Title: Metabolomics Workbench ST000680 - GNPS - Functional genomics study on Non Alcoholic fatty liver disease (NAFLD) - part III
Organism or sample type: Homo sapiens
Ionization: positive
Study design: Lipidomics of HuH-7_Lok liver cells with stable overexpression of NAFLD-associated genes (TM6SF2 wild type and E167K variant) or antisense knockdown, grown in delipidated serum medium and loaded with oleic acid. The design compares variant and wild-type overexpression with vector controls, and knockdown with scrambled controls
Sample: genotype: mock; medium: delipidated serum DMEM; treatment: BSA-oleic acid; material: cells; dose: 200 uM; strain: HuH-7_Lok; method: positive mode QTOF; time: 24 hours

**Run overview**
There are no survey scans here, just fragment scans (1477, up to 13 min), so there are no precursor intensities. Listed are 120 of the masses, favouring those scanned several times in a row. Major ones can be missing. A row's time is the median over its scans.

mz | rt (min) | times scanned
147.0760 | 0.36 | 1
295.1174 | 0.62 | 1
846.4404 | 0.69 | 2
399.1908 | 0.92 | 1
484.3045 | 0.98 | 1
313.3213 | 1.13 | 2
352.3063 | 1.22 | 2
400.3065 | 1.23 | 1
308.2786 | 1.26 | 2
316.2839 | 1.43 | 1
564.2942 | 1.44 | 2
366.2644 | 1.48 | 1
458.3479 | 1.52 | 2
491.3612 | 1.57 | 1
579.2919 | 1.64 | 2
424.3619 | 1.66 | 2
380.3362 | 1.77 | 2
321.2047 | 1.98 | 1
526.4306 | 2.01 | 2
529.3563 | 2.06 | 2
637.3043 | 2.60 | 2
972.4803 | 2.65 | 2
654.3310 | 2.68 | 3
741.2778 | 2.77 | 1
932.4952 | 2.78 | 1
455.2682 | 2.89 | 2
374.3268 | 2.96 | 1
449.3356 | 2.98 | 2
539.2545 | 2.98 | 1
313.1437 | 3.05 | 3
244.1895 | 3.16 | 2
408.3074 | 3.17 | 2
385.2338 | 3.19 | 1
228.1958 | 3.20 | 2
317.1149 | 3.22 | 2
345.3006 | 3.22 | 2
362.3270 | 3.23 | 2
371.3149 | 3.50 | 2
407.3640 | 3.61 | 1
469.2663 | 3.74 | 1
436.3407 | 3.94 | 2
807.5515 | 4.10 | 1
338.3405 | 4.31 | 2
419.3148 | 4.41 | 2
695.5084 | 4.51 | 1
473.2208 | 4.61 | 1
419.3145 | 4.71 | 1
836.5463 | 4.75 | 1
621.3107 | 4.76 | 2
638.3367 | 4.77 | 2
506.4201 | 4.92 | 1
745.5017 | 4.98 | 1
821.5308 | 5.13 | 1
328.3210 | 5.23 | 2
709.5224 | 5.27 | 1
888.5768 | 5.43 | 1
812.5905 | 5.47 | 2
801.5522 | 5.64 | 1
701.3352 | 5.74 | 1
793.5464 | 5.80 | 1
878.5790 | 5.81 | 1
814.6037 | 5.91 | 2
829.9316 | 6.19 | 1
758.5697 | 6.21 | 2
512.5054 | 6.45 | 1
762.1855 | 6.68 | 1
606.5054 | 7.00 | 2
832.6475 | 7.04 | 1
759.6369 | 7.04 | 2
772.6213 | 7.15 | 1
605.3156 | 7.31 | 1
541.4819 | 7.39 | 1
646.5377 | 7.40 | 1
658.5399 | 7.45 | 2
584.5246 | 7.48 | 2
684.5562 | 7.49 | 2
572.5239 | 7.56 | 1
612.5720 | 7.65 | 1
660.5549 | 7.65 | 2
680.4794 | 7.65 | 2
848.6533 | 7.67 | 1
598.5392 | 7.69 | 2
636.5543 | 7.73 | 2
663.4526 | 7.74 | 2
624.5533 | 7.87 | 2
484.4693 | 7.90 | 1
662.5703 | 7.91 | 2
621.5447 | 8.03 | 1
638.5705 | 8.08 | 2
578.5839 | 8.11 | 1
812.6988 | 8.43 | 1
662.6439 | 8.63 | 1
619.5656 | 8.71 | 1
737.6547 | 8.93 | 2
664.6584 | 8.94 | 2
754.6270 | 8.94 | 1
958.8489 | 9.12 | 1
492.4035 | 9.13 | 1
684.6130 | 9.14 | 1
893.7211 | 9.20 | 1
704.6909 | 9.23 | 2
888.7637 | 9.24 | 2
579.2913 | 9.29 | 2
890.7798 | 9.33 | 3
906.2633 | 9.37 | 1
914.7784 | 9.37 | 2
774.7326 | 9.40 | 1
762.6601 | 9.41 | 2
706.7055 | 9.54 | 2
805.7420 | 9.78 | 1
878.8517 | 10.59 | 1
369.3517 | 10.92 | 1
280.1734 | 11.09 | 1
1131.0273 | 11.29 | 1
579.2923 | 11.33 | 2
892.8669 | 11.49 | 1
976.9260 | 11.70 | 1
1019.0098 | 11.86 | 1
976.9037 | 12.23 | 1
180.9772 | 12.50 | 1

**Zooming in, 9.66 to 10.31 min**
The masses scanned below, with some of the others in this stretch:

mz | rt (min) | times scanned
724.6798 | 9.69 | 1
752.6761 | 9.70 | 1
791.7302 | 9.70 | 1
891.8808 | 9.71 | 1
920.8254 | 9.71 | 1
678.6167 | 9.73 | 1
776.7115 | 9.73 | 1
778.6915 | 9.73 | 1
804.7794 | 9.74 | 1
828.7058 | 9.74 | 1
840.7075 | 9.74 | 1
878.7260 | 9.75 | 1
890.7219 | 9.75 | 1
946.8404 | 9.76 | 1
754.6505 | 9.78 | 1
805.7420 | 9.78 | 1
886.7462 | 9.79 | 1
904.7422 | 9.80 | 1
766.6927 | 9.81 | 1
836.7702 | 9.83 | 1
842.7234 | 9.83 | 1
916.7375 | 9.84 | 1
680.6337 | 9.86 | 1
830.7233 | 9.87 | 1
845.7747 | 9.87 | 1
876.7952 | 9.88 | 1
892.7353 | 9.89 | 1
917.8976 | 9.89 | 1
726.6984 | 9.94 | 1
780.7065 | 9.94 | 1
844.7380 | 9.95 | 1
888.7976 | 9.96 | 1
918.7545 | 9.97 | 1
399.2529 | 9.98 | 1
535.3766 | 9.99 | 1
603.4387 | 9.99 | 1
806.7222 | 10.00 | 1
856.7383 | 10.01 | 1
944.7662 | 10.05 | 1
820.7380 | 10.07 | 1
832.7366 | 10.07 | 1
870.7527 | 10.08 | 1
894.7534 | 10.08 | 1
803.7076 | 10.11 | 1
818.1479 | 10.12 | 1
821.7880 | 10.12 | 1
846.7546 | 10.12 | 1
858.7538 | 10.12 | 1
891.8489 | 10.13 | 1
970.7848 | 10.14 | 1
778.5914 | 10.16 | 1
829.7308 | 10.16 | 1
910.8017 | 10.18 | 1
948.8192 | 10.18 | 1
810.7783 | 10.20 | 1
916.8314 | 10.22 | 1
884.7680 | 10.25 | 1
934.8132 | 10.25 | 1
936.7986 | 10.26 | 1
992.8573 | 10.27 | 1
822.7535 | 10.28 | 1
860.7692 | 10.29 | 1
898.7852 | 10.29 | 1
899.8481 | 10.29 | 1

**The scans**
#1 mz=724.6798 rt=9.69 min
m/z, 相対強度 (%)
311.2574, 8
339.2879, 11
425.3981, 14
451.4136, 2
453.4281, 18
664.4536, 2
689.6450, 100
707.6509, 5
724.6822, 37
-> Likely formula C45H86O5 ([M+NH4]+, ion C45H90NO5+). Confidence 0.97. Class: Glycerolipids.

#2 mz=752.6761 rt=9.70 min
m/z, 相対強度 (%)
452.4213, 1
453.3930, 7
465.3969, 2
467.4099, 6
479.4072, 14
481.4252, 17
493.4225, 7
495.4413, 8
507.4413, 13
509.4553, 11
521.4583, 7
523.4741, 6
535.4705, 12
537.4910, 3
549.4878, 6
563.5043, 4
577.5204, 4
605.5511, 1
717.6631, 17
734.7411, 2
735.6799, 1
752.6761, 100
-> Ion formula C46H90NO6+; adduct and structure open. Confidence 1.00. Class: Glycerolipids.

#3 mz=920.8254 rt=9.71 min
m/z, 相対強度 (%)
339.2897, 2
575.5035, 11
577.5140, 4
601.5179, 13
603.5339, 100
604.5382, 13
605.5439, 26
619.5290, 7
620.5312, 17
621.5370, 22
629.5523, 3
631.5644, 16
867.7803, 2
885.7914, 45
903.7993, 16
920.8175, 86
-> Precursor loses NH3 to 903.7993, H2O + NH3 to 885.7914. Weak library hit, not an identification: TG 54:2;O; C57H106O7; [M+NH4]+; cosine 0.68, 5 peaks.

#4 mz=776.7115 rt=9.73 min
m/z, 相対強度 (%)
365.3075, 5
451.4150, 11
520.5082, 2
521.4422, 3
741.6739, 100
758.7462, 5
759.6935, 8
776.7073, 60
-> Likely formula C49H90O5 ([M+NH4]+, ion C49H94NO5+). Confidence 0.97. Class: Glycerolipids.

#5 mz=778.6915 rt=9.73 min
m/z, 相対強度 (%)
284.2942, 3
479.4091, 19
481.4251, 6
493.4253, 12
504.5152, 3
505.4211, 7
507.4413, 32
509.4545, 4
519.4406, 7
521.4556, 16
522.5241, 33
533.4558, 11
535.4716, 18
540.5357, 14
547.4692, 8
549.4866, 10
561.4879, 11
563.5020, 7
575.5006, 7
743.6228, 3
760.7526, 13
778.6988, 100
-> Formula only (level 4): ion C48H92NO6+; adduct uncertain.

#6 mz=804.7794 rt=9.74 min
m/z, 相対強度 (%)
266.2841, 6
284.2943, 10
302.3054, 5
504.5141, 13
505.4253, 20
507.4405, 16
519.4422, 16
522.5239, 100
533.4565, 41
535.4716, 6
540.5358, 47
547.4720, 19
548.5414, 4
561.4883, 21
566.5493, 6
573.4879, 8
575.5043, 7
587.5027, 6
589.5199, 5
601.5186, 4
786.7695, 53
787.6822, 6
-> Precursor loses H2O to 786.7695. Best ion formula, uncertain: C52H102NO4+. Confidence 0.53.
Possible structures for C52H101NO4 [M+H]+ (probability):
CCCCCCCCC=CCCCCCCCC(=O)OCC(NC(=O)CCCCCCCCCCCCCCC)C(O)CCCCCCCCCCCCCCC (in silico) (14%)
not listed (86%)

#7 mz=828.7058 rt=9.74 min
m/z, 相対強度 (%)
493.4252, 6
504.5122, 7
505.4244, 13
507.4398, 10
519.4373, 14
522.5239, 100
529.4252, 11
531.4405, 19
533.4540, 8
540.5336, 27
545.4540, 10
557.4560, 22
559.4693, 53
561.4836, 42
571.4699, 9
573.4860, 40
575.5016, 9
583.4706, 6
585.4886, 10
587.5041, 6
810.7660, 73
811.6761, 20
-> Ion formula C52H94NO6+; adduct and structure open. Confidence 0.98. Class: Glycerolipids.

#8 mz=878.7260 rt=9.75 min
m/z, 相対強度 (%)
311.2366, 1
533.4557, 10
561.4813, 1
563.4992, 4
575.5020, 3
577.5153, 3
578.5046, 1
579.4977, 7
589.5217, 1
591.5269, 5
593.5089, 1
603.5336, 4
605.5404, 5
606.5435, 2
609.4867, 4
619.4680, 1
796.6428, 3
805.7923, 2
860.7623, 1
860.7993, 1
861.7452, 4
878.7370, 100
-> Best ion formula, uncertain: C56H96NO6+. Confidence 0.74. Class: Glycerolipids.

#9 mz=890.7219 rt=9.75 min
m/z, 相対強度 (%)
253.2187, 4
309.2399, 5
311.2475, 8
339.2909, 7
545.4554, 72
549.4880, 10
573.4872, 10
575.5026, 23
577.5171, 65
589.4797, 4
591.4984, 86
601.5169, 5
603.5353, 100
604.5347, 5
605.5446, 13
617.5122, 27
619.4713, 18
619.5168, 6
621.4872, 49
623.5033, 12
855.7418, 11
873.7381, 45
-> Level 3: TG 54:9 | C57H92O6 | [M+NH4]+.

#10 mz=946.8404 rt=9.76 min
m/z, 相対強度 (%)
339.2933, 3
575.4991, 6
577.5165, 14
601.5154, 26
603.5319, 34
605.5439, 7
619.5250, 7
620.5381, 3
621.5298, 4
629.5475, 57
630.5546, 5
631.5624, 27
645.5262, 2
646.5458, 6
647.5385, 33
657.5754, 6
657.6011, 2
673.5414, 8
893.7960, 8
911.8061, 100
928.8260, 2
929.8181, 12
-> Precursor loses NH3 to 929.8181, H2O + NH3 to 911.8061. Best ion formula, uncertain: C59H112NO7+.

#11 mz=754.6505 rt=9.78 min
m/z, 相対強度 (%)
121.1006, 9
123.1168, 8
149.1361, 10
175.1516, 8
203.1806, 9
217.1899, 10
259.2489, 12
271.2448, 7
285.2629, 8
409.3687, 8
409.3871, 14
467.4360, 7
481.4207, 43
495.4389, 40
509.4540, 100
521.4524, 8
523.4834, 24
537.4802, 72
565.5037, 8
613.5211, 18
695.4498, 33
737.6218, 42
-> Precursor loses NH3 to 737.6218. Small ions: 123.1168 C9H15+, 121.1006 C9H13+.

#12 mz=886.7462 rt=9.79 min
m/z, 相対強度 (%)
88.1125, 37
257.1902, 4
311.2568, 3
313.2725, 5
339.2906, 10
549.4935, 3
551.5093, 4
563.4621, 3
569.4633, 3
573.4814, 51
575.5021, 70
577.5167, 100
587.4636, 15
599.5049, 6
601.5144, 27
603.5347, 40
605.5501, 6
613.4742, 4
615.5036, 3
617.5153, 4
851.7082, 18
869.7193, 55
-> Ion formula C55H100NO7+; adduct and structure open. Confidence 0.98. Class: Glycerolipids.

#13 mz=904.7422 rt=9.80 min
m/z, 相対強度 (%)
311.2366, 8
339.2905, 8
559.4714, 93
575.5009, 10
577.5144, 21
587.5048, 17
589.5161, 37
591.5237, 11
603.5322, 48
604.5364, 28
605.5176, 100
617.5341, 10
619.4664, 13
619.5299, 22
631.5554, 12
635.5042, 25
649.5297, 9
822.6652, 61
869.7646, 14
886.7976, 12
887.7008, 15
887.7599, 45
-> Ion formula C58H98NO6+; adduct and structure open. Confidence 0.94. Class: Glycerolipids.

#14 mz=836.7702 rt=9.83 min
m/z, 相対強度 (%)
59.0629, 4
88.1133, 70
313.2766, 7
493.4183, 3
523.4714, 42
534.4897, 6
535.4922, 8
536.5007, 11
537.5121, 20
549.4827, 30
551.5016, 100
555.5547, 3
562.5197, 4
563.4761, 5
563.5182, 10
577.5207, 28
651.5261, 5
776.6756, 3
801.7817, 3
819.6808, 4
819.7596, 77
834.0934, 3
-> Ion formula C52H102NO6+; adduct and structure open. Confidence 0.93. Class: Glycerolipids.

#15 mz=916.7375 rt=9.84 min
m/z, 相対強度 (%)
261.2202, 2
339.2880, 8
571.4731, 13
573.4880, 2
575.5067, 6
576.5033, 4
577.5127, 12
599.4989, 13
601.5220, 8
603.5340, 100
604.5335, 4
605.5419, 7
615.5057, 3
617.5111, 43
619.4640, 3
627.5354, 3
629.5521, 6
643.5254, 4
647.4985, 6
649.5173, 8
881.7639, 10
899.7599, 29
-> Best ion formula, uncertain: C59H98NO6+.

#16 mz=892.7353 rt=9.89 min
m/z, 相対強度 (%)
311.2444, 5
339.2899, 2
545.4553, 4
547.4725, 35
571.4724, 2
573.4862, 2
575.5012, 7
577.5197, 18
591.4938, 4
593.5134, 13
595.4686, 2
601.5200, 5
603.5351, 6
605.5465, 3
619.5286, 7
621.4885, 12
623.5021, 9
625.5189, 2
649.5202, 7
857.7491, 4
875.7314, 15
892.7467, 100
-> Ion formula C57H98NO6+; adduct and structure open. Confidence 0.98. Class: Glycerolipids.

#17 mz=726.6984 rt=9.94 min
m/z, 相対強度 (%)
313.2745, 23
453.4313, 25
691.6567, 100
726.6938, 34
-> Fragments are those of a diacylglycerol. Mass fits DG 16:0_26:0, C45H88O5, as [M+NH4]+.

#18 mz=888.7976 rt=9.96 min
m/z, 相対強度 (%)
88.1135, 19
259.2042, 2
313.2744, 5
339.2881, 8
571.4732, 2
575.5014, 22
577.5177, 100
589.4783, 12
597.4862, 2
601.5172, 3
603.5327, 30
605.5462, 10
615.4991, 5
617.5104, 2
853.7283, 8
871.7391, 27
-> Ion formula C56H106NO6+; adduct and structure open. Confidence 0.91.

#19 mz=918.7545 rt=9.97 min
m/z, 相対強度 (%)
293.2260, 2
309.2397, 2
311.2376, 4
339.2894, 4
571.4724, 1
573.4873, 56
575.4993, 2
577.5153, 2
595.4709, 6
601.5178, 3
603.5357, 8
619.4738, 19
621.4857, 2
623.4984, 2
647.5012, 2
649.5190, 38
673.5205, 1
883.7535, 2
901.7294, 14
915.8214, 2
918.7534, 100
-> Lipid: TG 56:9 (C59H96O6, [M+NH4]+).

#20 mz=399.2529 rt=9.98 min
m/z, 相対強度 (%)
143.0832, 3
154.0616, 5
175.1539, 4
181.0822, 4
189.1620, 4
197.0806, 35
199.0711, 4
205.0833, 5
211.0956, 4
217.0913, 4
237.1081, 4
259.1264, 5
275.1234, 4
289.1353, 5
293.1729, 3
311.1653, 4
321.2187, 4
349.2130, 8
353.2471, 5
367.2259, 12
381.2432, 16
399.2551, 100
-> Ion formula C25H35O4+; adduct and structure open. Confidence 0.99.

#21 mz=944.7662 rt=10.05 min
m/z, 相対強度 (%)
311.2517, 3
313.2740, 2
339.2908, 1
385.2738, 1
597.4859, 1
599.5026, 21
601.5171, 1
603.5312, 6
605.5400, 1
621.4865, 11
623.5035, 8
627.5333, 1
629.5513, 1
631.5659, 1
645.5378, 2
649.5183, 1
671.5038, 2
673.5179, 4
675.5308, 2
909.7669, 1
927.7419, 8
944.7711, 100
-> Lipid: TG 58:10 (C61H98O6, [M+NH4]+). Only the total of carbons and double bonds is known.

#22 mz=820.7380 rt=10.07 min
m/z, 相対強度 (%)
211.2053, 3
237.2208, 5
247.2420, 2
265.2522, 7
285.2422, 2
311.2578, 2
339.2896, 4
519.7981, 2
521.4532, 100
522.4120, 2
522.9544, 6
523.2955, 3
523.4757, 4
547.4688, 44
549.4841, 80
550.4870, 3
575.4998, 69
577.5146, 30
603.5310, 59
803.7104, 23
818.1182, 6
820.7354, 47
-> triacylglycerol; TG 48:2; C51H94O6; [M+NH4]+.

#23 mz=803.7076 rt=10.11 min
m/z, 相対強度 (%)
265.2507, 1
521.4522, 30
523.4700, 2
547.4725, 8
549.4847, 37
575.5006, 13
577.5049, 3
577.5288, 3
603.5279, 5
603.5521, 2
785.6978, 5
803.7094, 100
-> Elutes with scan 22, and together they fit one molecule, C51H94O6, as [M+NH4]+ there and [M+H]+ here. The ion is then C51H95O6+.

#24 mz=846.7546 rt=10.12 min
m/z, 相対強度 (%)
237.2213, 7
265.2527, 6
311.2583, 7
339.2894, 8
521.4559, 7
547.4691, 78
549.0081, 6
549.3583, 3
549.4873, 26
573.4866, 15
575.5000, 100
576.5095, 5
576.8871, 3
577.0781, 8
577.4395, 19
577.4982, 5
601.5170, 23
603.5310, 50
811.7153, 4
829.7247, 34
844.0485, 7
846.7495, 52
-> Level 3: TG 50:3 | C53H96O6 | [M+NH4]+.

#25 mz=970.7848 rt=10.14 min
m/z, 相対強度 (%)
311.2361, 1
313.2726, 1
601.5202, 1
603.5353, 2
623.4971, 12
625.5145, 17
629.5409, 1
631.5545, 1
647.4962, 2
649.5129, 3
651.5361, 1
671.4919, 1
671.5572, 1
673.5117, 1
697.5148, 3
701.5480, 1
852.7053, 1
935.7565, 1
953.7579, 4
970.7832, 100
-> triacylglycerol; TG 60:11; C63H100O6; [M+NH4]+.

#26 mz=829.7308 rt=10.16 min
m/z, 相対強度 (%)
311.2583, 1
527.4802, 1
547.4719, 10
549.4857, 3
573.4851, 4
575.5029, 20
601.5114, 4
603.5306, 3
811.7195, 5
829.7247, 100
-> Comes out with scan 24, and together they fit one molecule, C53H96O6, as [M+NH4]+ there and [M+H]+ here. That would make the ion C53H97O6+.

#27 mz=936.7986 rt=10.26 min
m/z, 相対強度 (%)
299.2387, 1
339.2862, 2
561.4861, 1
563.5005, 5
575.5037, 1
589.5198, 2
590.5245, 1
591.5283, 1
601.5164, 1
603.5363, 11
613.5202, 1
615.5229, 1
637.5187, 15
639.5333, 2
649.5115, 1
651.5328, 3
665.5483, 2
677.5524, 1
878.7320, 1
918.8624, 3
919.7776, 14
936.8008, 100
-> Lipid: TG 57:7 (C60H102O6, [M+NH4]+).

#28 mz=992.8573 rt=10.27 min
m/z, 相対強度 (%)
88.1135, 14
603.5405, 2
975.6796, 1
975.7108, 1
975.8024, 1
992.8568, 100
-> Best ion formula, uncertain: C64H114NO6+. This scan alone may not settle the call.

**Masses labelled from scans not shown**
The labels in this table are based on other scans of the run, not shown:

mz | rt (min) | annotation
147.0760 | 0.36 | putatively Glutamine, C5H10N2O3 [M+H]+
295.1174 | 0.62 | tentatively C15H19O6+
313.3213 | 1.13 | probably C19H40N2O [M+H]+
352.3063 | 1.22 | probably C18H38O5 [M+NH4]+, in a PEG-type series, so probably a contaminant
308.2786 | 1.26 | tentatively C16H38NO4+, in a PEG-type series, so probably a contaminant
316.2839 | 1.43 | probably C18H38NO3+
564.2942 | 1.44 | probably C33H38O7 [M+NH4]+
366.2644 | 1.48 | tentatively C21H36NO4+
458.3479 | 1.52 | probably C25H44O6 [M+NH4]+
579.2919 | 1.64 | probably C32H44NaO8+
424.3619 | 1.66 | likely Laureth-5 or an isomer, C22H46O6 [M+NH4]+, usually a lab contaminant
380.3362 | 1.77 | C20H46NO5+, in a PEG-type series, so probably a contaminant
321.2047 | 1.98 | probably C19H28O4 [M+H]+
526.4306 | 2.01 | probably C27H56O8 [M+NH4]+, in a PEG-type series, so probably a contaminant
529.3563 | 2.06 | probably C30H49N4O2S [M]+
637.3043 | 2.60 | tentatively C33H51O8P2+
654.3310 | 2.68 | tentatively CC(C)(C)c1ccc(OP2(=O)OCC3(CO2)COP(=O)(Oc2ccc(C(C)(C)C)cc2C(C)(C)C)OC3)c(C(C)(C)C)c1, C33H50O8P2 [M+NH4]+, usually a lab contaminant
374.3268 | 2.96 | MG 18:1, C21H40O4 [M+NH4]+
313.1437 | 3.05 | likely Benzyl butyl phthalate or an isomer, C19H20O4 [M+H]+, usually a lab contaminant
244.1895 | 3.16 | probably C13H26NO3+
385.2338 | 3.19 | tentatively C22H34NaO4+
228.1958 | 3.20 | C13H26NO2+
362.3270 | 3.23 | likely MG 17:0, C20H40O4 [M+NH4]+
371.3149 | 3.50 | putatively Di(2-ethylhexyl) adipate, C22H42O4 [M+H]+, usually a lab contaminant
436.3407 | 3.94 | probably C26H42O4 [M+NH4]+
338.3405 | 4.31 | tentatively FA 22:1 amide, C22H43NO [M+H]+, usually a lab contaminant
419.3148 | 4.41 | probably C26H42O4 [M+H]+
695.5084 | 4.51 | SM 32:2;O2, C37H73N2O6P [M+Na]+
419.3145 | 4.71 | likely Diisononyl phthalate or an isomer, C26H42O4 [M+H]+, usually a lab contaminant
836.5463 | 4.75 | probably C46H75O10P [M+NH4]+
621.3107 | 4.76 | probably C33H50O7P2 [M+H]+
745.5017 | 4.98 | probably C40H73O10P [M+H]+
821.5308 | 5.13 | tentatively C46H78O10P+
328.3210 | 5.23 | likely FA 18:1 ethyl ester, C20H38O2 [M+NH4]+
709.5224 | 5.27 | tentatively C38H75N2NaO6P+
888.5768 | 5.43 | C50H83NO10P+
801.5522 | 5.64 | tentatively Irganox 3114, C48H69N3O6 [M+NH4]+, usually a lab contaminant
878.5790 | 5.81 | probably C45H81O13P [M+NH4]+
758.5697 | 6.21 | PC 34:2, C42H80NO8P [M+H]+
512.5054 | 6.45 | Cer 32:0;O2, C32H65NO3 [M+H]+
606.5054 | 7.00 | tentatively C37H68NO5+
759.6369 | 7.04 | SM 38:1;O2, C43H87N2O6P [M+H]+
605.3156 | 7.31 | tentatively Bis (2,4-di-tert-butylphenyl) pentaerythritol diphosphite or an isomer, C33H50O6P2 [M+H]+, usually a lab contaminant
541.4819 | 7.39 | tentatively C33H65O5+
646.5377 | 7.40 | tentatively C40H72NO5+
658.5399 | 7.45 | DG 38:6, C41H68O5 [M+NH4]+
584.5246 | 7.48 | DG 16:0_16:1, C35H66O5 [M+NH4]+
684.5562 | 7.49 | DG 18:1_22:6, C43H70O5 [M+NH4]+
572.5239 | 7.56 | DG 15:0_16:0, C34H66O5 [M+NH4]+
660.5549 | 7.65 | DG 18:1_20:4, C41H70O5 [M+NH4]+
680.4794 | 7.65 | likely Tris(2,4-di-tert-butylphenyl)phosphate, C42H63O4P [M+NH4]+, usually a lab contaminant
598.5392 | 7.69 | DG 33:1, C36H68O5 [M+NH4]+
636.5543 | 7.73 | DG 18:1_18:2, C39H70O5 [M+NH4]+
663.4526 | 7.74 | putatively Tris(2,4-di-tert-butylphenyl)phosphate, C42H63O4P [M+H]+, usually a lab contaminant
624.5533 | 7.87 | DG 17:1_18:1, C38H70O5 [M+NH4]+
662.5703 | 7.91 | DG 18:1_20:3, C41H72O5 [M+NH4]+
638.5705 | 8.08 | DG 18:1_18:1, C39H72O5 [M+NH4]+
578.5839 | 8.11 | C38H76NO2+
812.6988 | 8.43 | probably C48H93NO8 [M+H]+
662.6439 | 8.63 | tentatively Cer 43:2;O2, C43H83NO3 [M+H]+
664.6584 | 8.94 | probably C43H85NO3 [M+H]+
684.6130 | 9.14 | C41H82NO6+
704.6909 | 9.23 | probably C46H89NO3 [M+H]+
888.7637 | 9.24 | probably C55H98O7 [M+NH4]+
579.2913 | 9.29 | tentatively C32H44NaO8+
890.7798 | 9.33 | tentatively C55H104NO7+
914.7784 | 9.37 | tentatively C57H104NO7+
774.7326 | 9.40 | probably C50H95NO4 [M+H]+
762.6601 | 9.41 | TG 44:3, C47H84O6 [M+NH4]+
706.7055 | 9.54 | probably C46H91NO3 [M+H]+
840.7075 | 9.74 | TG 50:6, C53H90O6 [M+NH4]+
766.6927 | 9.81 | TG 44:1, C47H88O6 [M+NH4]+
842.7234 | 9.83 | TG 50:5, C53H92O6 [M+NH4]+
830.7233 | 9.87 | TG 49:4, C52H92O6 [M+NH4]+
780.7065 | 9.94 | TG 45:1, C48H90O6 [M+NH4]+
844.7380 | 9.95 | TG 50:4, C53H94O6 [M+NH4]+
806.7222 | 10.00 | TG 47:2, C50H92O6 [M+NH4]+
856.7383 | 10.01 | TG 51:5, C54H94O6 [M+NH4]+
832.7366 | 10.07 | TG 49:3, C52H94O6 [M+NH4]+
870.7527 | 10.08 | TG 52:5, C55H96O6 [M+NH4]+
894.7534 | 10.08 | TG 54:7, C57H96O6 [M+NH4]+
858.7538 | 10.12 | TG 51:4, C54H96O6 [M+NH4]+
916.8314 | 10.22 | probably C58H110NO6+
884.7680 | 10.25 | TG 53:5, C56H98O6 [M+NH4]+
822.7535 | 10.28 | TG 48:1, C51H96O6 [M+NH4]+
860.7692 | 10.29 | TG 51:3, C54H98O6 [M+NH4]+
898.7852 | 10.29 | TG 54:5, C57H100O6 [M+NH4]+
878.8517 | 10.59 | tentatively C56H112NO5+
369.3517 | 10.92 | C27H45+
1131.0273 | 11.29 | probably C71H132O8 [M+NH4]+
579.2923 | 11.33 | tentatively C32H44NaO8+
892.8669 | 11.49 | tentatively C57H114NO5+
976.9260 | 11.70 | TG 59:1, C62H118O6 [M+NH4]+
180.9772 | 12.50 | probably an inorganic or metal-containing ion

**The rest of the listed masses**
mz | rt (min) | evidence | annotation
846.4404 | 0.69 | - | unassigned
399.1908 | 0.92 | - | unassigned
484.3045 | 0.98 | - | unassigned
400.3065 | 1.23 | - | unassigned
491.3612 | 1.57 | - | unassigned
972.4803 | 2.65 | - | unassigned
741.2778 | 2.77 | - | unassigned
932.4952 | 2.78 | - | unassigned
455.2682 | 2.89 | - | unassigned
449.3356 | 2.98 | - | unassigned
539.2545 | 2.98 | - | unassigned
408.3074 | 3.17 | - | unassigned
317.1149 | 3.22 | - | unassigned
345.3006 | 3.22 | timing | probably [M+H]+ of the molecule that gives 362.3270 (likely MG 17:0)
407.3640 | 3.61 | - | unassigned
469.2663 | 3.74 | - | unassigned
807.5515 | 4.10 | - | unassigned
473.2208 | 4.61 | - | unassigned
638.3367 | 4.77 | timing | probably [M+NH4]+ of the molecule that gives 621.3107 (C33H50O7P2)
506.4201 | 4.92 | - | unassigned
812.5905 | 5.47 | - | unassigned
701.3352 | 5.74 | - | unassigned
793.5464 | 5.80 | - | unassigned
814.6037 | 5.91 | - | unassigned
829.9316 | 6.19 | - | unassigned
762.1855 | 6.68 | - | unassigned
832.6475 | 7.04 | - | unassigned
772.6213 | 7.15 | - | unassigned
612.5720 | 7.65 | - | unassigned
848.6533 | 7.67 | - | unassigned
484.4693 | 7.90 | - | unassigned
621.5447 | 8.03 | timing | probably [M+H]+ of the molecule that gives 638.5705 (DG 18:1_18:1)
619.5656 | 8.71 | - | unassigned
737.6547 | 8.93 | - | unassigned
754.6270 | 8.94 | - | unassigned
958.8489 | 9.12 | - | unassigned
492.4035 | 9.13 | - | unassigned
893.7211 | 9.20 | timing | probably [M+Na]+ of the molecule that gives 888.7637 (C55H98O7)
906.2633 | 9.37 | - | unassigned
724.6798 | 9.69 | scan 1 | probably C45H86O5 [M+NH4]+
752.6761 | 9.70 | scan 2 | C46H90NO6+
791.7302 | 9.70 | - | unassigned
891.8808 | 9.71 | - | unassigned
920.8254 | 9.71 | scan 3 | unassigned
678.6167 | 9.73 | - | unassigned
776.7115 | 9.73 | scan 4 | probably C49H90O5 [M+NH4]+
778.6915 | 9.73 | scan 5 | C48H92NO6+
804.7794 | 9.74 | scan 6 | tentatively C52H102NO4+
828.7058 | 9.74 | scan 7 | C52H94NO6+
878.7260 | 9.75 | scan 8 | tentatively C56H96NO6+
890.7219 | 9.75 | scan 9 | TG 54:9, C57H92O6 [M+NH4]+
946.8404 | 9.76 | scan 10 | tentatively C59H112NO7+
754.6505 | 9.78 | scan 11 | unassigned
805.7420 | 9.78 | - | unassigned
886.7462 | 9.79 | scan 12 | C55H100NO7+
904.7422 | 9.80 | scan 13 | C58H98NO6+
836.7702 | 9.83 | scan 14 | C52H102NO6+
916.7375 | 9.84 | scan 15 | tentatively C59H98NO6+
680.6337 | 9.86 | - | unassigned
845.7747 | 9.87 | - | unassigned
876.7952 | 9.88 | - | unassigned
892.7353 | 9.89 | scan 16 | C57H98NO6+
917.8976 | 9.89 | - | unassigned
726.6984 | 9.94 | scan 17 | DG 16:0_26:0, C45H88O5 [M+NH4]+
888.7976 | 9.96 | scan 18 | C56H106NO6+
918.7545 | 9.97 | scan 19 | TG 56:9, C59H96O6 [M+NH4]+
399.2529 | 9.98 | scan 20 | C25H35O4+
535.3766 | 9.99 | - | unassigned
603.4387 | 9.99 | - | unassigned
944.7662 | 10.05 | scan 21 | TG 58:10, C61H98O6 [M+NH4]+
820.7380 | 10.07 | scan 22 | TG 48:2, C51H94O6 [M+NH4]+
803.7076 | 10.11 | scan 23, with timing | probably [M+H]+ of the molecule that gives 820.7380 (TG 48:2)
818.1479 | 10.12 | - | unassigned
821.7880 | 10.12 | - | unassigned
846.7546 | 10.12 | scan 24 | TG 50:3, C53H96O6 [M+NH4]+
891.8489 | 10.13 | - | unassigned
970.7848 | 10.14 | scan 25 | TG 60:11, C63H100O6 [M+NH4]+
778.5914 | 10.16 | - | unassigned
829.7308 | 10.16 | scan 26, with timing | probably [M+H]+ of the molecule that gives 846.7546 (TG 50:3)
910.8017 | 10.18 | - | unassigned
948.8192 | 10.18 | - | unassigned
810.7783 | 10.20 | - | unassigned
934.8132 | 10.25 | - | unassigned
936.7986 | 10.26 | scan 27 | TG 57:7, C60H102O6 [M+NH4]+
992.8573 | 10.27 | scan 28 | tentatively C64H114NO6+
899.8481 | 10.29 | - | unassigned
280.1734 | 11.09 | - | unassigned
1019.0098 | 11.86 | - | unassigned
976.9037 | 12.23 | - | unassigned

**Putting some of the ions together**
- At 3.23 min, 2 masses probably come from one molecule, likely MG 17:0 (C20H40O4): 362.3270 [M+NH4]+ and 345.3006 [M+H]+.
- At 4.76 min, 2 masses probably come from one molecule, C33H50O7P2: 621.3107 [M+H]+ and 638.3367 [M+NH4]+.
- At 8.08 min, 2 masses probably come from one molecule, DG 18:1_18:1 (C39H72O5): 638.5705 [M+NH4]+ and 621.5447 [M+H]+.
- At 9.24 min, 2 masses probably come from one molecule, C55H98O7: 888.7637 [M+NH4]+ and 893.7211 [M+Na]+.
- At 10.07 min, 2 masses probably come from one molecule, TG 48:2 (C51H94O6): 820.7380 [M+NH4]+ and 803.7076 [M+H]+.
- At 10.12 min, 2 masses probably come from one molecule, TG 50:3 (C53H96O6): 846.7546 [M+NH4]+ and 829.7308 [M+H]+.